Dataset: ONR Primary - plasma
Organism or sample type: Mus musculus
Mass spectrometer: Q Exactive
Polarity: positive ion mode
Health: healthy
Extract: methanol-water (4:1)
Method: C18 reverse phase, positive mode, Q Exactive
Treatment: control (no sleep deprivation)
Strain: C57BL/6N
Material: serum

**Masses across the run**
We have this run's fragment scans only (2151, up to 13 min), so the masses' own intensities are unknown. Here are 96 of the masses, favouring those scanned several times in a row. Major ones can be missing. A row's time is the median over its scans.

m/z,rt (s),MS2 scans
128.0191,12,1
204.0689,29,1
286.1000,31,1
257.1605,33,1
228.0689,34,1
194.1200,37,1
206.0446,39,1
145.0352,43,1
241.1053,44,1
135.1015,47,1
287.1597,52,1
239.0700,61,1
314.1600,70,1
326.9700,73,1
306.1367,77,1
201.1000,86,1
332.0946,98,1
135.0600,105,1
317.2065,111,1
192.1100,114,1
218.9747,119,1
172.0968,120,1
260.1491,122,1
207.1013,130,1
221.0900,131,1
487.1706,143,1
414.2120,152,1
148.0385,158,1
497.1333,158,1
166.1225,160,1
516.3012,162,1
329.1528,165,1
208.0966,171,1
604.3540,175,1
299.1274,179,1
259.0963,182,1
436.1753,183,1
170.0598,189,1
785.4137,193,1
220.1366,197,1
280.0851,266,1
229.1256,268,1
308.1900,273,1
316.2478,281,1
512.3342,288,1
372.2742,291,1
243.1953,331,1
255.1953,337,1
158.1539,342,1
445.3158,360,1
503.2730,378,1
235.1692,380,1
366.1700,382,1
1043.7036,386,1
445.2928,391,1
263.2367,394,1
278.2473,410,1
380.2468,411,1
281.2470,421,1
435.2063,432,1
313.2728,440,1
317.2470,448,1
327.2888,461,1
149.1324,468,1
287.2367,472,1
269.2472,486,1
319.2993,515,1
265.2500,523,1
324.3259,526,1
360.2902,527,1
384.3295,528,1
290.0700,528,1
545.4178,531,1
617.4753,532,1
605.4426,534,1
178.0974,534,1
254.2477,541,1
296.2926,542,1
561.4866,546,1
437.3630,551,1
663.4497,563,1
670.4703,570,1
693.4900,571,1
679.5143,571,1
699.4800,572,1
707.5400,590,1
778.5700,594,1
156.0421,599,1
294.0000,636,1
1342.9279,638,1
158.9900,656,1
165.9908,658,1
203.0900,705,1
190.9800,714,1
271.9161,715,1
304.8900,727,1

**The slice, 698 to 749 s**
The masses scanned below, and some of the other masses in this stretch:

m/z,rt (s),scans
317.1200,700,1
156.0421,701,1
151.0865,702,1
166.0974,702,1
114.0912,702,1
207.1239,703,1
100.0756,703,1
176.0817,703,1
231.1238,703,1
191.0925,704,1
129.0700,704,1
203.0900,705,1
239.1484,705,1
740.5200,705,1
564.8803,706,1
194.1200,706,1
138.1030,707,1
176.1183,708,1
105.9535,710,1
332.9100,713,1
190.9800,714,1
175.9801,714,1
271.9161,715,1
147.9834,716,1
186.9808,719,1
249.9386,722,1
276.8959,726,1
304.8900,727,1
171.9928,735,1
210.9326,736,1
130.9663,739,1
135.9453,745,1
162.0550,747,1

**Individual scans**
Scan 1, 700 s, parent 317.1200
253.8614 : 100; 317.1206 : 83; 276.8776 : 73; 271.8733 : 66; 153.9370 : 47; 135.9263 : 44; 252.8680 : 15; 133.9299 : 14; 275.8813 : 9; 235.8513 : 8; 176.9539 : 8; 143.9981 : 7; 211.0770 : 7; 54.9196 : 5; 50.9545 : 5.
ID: Best ion formula, uncertain: C12H22NaO8+. This ion alone may not settle the call. Some main peaks are unassigned, so the spectrum may be mixed.

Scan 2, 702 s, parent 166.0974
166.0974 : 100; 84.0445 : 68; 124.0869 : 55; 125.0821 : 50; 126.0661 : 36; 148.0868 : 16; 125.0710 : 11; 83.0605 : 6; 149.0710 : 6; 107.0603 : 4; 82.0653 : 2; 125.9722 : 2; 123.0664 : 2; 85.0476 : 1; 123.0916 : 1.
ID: The ion is C8H12N3O+. Confidence 1.00.
Assigned peaks: 83.0605 C4H7N2+ (loss of C4H5NO); 84.0445 C4H6NO+ (loss of C4H6N2); 107.0603 C6H7N2+ (loss of C2H5NO); 124.0869 C6H10N3+ (loss of C2H2O); 125.0710 C6H9N2O+ (loss of C2H3N); 126.0661 C5H8N3O+ (loss of C3H4); 148.0868 C8H10N3+ (loss of H2O); 149.0710 C8H9N2O+ (loss of NH3); 166.0974 C8H12N3O+ precursor

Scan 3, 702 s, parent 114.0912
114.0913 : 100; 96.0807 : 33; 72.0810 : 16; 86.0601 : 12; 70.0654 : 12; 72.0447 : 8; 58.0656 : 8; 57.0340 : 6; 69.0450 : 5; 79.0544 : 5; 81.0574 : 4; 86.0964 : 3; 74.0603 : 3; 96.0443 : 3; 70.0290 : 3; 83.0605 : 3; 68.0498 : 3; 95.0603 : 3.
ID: The ion is C6H12NO+. Confidence 1.00.
Assigned peaks: 57.0340 C3H5O+ (loss of C3H7N); 58.0656 C3H8N+ (loss of C3H4O); 68.0498 C4H6N+ (loss of C2H6O); 70.0290 C3H4NO+ (loss of C3H8); 70.0654 C4H8N+ (loss of C2H4O); 72.0447 C3H6NO+ (loss of C3H6); 72.0810 C4H10N+ (loss of C2H2O); 74.0603 C3H8NO+ (loss of C3H4); 79.0544 C6H7+ (loss of H2O + NH3); 86.0601 C4H8NO+ (loss of C2H4); 86.0964 C5H12N+ (loss of CO); 96.0807 C6H10N+ (loss of H2O); 114.0913 C6H12NO+ precursor

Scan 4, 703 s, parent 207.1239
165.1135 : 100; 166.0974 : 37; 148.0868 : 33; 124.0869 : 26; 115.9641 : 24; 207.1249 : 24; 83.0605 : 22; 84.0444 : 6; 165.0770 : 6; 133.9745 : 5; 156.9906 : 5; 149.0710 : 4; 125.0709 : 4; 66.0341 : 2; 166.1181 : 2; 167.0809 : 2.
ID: The ion is C10H15N4O+. Confidence 0.95.
Assigned peaks: 83.0605 C4H7N2+; 84.0444 C4H6NO+; 124.0869 C6H10N3+ (loss of C4H5NO); 125.0709 C6H9N2O+ (loss of C4H6N2); 148.0868 C8H10N3+ (loss of C2H5NO); 149.0710 C8H9N2O+ (loss of C2H6N2); 165.0770 C7H9N4O+ (loss of C3H6); 165.1135 C8H13N4+ (loss of C2H2O); 166.0974 C8H12N3O+ (loss of C2H3N); 207.1249 C10H15N4O+ precursor

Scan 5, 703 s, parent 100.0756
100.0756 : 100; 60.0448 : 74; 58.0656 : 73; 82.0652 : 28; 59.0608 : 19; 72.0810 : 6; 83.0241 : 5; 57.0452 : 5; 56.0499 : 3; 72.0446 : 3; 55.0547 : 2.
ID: The ion is C5H10NO+. Confidence 1.00.
Assigned peaks: 56.0499 C3H6N+ (loss of C2H4O); 58.0656 C3H8N+ (loss of C2H2O); 60.0448 C2H6NO+ (loss of C3H4); 72.0810 C4H10N+ (loss of CO); 82.0652 C5H8N+ (loss of H2O); 100.0756 C5H10NO+ precursor

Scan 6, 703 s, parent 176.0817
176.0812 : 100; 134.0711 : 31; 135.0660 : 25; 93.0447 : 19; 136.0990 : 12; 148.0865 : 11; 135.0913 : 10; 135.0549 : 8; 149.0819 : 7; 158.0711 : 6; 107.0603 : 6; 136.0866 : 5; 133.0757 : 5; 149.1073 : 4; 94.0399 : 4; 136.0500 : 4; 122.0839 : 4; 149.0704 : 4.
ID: The ion is C9H10N3O+. Confidence 0.99.
Assigned peaks: 93.0447 C5H5N2+ (loss of C4H5NO); 94.0399 C4H4N3+ (loss of C5H6O); 107.0603 C6H7N2+ (loss of C3H3NO); 122.0839 C7H10N2+•; 133.0757 C8H9N2+ (loss of HNCO); 134.0711 C7H8N3+ (loss of C2H2O); 135.0549 C7H7N2O+ (loss of C2H3N); 136.0500 C6H6N3O+ (loss of C3H4); 148.0865 C8H10N3+ (loss of CO); 149.0704 C8H9N2O+ (loss of HCN); 158.0711 C9H8N3+ (loss of H2O); 176.0812 C9H10N3O+ precursor

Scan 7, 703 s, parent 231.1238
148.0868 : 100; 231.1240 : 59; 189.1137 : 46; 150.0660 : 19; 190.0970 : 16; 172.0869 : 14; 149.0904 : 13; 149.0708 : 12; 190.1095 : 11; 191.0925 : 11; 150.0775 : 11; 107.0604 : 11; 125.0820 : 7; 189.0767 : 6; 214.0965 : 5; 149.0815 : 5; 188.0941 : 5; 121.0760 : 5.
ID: Ion C12H15N4O+, likely [M+H]+ of C12H14N4O; structure open. Confidence 0.74.
Assigned peaks: 107.0604 C6H7N2+; 121.0760 C7H9N2+; 125.0820 C5H9N4+; 148.0868 C8H10N3+ (loss of C4H5NO); 149.0708 C8H9N2O+ (loss of C4H6N2); 149.0815 C7H9N4+ (loss of C5H6O); 150.0660 C7H8N3O+ (loss of C5H7N); 172.0869 C10H10N3+ (loss of C2H5NO); 189.0767 C9H9N4O+ (loss of C3H6); 189.1137 C10H13N4+ (loss of C2H2O); 190.0970 C10H12N3O+ (loss of C2H3N); 190.1095 C11H14N2O+•; 191.0925 C9H11N4O+ (loss of C3H4); 214.0965 C12H12N3O+ (loss of NH3); 231.1240 C12H15N4O+ precursor

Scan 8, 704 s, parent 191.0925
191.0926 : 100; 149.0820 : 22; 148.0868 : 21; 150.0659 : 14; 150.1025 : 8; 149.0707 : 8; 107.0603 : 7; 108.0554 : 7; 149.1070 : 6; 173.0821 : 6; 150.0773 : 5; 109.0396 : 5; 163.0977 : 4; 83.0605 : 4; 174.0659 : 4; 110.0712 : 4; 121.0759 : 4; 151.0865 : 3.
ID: The ion is C9H11N4O+. Confidence 0.99.
Assigned peaks: 83.0605 C4H7N2+; 107.0603 C6H7N2+ (loss of C3H4N2O); 108.0554 C5H6N3+ (loss of C4H5NO); 109.0396 C5H5N2O+ (loss of C4H6N2); 110.0712 C5H8N3+ (loss of C4H3NO); 121.0759 C7H9N2+ (loss of C2H2N2O); 148.0868 C8H10N3+ (loss of HNCO); 149.0707 C8H9N2O+ (loss of CH2N2); 149.0820 C7H9N4+ (loss of C2H2O); 150.0659 C7H8N3O+ (loss of C2H3N); 151.0865 C8H11N2O+ (loss of CN2); 163.0977 C8H11N4+ (loss of CO); 173.0821 C9H9N4+ (loss of H2O); 174.0659 C9H8N3O+ (loss of NH3); 191.0926 C9H11N4O+ precursor

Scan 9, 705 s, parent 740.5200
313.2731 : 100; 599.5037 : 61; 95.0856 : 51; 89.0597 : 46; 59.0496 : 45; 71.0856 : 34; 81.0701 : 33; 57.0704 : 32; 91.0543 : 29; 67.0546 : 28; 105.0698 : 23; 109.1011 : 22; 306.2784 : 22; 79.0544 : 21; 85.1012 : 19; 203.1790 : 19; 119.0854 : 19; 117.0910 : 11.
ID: Lipid: PE 36:4 (C41H74NO8P, [M+H]+). Only the total of carbons and double bonds is known.
Assigned peaks: 57.0704 C4H9+; 59.0496 C3H7O+; 67.0546 C5H7+; 71.0856 C5H11+; 79.0544 C6H7+; 81.0701 C6H9+; 85.1012 C6H13+; 91.0543 C7H7+; 95.0856 C7H11+; 105.0698 C8H9+; 109.1011 C8H13+; 117.0910 C6H13O2+; 119.0854 C9H11+; 203.1790 C15H23+; 306.2784 C20H36NO+; 313.2731 C19H37O3+; 599.5037 C39H67O4+

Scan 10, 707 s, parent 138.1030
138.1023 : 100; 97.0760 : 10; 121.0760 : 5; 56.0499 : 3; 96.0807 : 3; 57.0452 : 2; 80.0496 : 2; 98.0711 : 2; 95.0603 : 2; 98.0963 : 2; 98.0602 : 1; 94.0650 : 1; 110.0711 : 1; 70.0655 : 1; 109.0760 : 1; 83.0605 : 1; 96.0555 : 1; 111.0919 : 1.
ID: The ion is C7H12N3+. Confidence 1.00.
Assigned peaks: 56.0499 C3H6N+ (loss of C4H6N2); 57.0452 C2H5N2+ (loss of C5H7N); 70.0655 C4H8N+ (loss of C3H4N2); 80.0496 C5H6N+ (loss of C2H6N2); 83.0605 C4H7N2+ (loss of C3H5N); 94.0650 C6H8N+ (loss of CH4N2); 95.0603 C5H7N2+ (loss of C2H5N); 96.0555 C4H6N3+ (loss of C3H6); 96.0807 C6H10N+ (loss of CH2N2); 97.0760 C5H9N2+ (loss of C2H3N); 98.0711 C4H8N3+ (loss of C3H4); 98.0963 C6H12N+ (loss of CN2); 109.0760 C6H9N2+ (loss of CH3N); 110.0711 C5H8N3+ (loss of C2H4); 111.0919 C6H11N2+ (loss of HCN); 121.0760 C7H9N2+ (loss of NH3); 138.1023 C7H12N3+ precursor

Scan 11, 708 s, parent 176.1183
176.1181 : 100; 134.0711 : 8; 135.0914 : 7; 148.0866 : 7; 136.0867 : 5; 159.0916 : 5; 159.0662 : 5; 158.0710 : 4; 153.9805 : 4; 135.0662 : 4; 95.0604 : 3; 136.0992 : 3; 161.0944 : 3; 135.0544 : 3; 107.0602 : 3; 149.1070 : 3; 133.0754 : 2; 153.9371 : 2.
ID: The ion is C10H14N3+. Confidence 0.99.
Assigned peaks: 95.0604 C5H7N2+ (loss of C5H7N); 107.0602 C6H7N2+ (loss of C4H7N); 133.0754 C8H9N2+ (loss of C2H5N); 134.0711 C7H8N3+ (loss of C3H6); 135.0914 C8H11N2+ (loss of C2H3N); 136.0867 C7H10N3+ (loss of C3H4); 136.0992 C8H12N2+•; 148.0866 C8H10N3+ (loss of C2H4); 149.1070 C9H13N2+ (loss of HCN); 159.0916 C10H11N2+ (loss of NH3); 161.0944 C9H11N3+•; 176.1181 C10H14N3+ precursor

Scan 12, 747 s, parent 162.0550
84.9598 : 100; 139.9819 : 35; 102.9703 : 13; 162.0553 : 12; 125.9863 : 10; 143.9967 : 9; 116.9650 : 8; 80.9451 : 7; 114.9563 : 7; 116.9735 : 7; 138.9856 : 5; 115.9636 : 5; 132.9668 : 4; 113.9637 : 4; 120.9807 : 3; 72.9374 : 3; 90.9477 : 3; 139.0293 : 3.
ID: Reads as metal adduct ion. Confidence 0.53.

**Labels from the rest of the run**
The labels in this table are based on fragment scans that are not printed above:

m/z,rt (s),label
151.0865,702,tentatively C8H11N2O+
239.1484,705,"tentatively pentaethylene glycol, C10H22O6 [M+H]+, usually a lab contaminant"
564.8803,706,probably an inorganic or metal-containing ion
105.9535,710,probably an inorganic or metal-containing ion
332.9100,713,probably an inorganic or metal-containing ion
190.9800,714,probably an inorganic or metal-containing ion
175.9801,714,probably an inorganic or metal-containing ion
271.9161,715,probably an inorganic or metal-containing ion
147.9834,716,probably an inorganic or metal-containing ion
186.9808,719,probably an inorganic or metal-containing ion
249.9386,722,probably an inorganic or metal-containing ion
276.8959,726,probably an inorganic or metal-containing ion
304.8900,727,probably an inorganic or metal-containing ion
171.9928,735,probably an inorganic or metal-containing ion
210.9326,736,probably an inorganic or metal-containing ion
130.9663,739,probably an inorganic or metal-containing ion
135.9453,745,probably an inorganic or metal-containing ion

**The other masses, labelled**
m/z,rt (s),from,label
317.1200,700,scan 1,tentatively C12H22NaO8+ (the spectrum may be mixed)
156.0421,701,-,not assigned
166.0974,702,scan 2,C8H12N3O+
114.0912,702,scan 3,C6H12NO+
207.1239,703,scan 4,C10H15N4O+
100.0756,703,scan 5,C5H10NO+
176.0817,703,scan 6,C9H10N3O+
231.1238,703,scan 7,probably C12H14N4O [M+H]+
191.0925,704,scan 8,C9H11N4O+
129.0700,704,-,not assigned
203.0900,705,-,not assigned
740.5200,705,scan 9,"PE 36:4, C41H74NO8P [M+H]+"
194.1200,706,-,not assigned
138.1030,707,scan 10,C7H12N3+
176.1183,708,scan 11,C10H14N3+
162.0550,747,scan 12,probably a metal adduct ion